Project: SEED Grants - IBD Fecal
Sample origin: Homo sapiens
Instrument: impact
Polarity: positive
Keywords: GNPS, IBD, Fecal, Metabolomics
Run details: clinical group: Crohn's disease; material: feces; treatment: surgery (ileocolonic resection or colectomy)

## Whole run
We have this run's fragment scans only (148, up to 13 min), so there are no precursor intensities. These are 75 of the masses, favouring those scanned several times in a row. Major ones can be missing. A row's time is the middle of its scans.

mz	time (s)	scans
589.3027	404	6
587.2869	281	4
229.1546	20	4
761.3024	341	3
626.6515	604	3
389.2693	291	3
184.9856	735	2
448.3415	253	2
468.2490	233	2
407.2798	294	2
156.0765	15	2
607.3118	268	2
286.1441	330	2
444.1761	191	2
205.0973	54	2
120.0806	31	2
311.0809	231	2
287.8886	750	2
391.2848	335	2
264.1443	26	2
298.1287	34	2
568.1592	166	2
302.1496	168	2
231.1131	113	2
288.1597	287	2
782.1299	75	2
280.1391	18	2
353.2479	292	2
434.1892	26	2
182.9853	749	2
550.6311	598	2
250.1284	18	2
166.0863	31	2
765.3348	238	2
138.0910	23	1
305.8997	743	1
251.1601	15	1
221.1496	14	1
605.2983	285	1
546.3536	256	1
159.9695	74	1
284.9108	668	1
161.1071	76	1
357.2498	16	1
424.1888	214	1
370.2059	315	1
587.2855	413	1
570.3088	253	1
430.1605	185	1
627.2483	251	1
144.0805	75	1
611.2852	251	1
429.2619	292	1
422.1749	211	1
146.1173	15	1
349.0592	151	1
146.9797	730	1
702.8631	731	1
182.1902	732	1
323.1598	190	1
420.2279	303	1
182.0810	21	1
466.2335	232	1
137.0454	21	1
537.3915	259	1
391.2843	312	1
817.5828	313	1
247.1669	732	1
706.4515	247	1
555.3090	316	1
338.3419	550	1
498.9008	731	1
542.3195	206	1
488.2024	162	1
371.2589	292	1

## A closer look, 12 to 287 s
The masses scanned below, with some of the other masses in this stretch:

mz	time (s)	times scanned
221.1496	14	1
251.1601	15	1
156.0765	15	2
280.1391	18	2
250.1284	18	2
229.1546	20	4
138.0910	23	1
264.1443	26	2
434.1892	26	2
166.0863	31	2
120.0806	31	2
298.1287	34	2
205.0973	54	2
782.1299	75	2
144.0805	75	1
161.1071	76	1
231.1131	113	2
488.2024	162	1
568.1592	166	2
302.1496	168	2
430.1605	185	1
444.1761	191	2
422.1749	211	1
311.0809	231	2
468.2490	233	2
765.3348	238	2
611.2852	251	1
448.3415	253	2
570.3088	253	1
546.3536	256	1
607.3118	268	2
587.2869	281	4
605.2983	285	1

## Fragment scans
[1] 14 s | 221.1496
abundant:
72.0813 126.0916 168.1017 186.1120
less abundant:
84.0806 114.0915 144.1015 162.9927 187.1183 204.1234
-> Ion C9H21N2O4+, likely [M+H]+ of C9H20N2O4; structure open.
Ranked candidates for C9H20N2O4 [M+H]+:
18% NCCCCNCC(=O)C(O)C(O)CO (in silico)
82% not listed
Assigned peaks:
204.1234 C9H18NO4+ loss of NH3
186.1120 C9H16NO3+ loss of H2O + NH3
168.1017 C9H14NO2+ loss of 2 H2O + NH3
144.1015 C7H14NO2+ loss of C2H7NO2
126.0916 C7H12NO+
114.0915 C6H12NO+ loss of C3H9NO3
84.0806 C5H10N+ loss of C4H11NO4
72.0813 C4H10N+ loss of C5H11NO4

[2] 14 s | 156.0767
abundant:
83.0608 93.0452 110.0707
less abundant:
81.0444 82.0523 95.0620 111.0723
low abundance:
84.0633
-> [M+H]+ of histidine (C6H9N3O2); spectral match. C(N)(Cc1cnc[nH]1)C(=O)O.
Assigned peaks:
110.0707 C5H8N3+ histidine immonium
93.0452 C5H5N2+ loss of CH5NO2
83.0608 C4H7N2+ from *Cc1cnc[nH]1
81.0444 C4H5N2+ from *Cc1cnc[nH]1

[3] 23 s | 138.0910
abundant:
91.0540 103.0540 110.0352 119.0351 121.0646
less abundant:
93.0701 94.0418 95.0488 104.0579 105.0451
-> Formula C8H11NO, ion [M+H]+. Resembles Tyramine (NCCc1ccc(O)cc1) but not peak for peak; possibly an isomer.
Assigned peaks:
121.0646 C8H9O+ loss of NH3
103.0540 C8H7+ loss of H2O + NH3
95.0488 C6H7O+ loss of C2H5N
93.0701 C7H9+ loss of CH3NO
91.0540 C7H7+ loss of CH5NO

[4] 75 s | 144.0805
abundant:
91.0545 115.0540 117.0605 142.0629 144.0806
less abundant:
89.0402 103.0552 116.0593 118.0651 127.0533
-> The ion is C10H10N+.
Assigned peaks:
144.0806 C10H10N+ (precursor)
127.0533 C10H7+ loss of NH3
115.0540 C9H7+ loss of CH3N
91.0545 C7H7+ loss of C3H3N

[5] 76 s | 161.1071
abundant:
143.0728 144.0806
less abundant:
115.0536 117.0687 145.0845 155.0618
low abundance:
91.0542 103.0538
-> [M+H]+ of C10H12N2, probably Tryptamine, NCCc1c[nH]c2ccccc12.
Ranked candidates for C10H12N2 [M+H]+:
83% Tryptamine, NCCc1c[nH]c2ccccc12
17% not listed
Assigned peaks:
144.0806 C10H10N+ loss of NH3
143.0728 C10H9N+•
115.0536 C9H7+ loss of CH6N2
103.0538 C8H7+ loss of C2H6N2
91.0542 C7H7+ loss of C3H6N2

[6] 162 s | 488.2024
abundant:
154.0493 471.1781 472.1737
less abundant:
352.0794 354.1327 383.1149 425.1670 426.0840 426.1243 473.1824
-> Formula only (level 4): ion C21H31FN3O9+; adduct uncertain.
Assigned peaks:
472.1737 C20H27FN3O9+ loss of CH4
471.1781 C21H28FN2O9+ loss of NH3
383.1149 C18H20FO8+ loss of C3H11N3O
354.1327 C20H20NO5+
352.0794 C11H15FN3O9+ loss of C10H16
154.0493 C7H8NO3+

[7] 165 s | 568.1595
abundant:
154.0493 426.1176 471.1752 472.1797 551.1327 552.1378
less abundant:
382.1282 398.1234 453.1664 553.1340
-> The ion is C24H30N3O11S+.
Assigned peaks:
551.1327 C24H27N2O11S+ loss of NH3
471.1752 C24H27N2O8+ loss of H3NO3S
154.0493 C7H8NO3+

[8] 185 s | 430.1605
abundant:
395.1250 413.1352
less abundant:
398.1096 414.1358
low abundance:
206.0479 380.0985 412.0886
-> Candidate ion formulas, none certain: C21H24N3O7+, score 0.82. Assuming C21H24N3O7+: assigned product ions: 413.1352 C21H21N2O7+, 395.1250 C21H19N2O6+.

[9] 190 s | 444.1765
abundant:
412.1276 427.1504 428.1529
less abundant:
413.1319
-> Candidate ion formulas, none certain: C23H30N3O2S2+, score 0.22. Mass differences fit NH3 to 427.1504.

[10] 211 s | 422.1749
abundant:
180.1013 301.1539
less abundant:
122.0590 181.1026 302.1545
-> Ion formula probably C20H28N3O5S+.
Assigned peaks:
301.1539 C17H21N2O3+ loss of C3H7NO2S
180.1013 C10H14NO2+
122.0590 C7H8NO+

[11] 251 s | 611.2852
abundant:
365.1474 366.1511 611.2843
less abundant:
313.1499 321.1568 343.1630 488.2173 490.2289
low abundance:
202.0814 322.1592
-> Ion C33H40N4NaO6+, likely [M+Na]+ of C33H40N4O6; structure open. Class: Tetrapyrroles and derivatives.
Ranked candidates for C33H40N4O6 [M+Na]+:
42% C=CC1=C(C)C(CC2=NC(=Cc3[nH]c(CC4NC(=O)C(C)=C4CC)c(C)c3CCC(=O)O)C(CCC(=O)O)=C2C)NC1=O
58% not listed
Assigned peaks:
611.2843 C33H40N4NaO6+ (precursor)
490.2289 C26H33N3NaO5+ loss of C7H7NO
365.1474 C19H22N2NaO4+
343.1630 C17H24N2NaO4+
322.1592 C24H20N+
313.1499 C13H21N4O5+
202.0814 C7H12N3O4+

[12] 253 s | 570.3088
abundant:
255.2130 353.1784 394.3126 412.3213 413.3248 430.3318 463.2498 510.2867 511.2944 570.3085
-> Ion C29H48NO8S+, likely [M+H]+ of C29H47NO8S; structure open. Class: Steroids and steroid derivatives.
Assigned peaks:
570.3085 C29H48NO8S+ (precursor)
511.2944 C27H45NO6S+•
510.2867 C27H44NO6S+ loss of C2H4O2
463.2498 C26H39O5S+ loss of C3H9NO3
430.3318 C27H44NO3+ loss of C2H4O5S
412.3213 C27H42NO2+ loss of C2H6O6S
394.3126 C24H44NOS+ loss of C5H4O7
353.1784 C19H29O4S+
255.2130 C16H31S+

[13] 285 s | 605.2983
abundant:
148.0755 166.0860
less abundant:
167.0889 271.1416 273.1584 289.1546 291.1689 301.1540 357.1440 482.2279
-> Ion C33H41N4O7+, likely [M+H]+ of C33H40N4O7; structure open. Class: Tetrapyrroles and derivatives.
Assigned peaks:
482.2279 C26H32N3O6+ loss of C7H9NO
357.1440 C19H21N2O5+
301.1540 C17H21N2O3+
291.1689 C16H23N2O3+
289.1546 C16H21N2O3+
273.1584 C16H21N2O2+
271.1416 C13H21NO5+•
166.0860 C9H12NO2+
148.0755 C9H10NO+

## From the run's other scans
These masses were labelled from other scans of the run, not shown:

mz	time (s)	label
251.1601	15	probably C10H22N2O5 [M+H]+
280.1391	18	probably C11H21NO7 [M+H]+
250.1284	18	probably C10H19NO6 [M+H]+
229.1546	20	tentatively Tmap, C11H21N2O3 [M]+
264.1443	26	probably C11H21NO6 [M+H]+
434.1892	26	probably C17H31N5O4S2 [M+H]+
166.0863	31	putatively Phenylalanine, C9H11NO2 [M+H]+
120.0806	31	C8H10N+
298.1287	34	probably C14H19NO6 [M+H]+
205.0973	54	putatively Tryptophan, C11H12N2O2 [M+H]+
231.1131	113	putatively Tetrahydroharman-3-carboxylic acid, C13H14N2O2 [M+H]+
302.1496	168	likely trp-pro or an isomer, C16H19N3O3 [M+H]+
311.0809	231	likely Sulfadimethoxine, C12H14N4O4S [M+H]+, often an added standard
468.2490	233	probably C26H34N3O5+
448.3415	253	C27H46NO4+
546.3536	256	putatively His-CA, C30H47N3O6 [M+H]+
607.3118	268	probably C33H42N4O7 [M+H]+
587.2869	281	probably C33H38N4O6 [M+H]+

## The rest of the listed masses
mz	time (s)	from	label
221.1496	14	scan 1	probably C9H20N2O4 [M+H]+
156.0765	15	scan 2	putatively histidine, C6H9N3O2 [M+H]+
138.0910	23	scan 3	tentatively Tyramine or an isomer, C8H11NO [M+H]+
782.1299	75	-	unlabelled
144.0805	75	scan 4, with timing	probably [M+H-NH3]+ of the molecule that gives 161.1071 (likely Tryptamine)
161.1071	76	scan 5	likely Tryptamine, C10H12N2 [M+H]+
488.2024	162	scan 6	C21H31FN3O9+
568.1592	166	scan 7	C24H30N3O11S+
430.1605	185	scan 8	unlabelled
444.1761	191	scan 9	unlabelled
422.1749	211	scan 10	tentatively C20H28N3O5S+
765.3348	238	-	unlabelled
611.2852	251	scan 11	probably C33H40N4O6 [M+Na]+
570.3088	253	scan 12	probably C29H47NO8S [M+H]+
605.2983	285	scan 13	probably C33H40N4O7 [M+H]+

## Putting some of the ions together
- At 76 s, 2 masses probably come from one molecule, likely Tryptamine (C10H12N2): 161.1071 [M+H]+ and 144.0805 [M+H-NH3]+.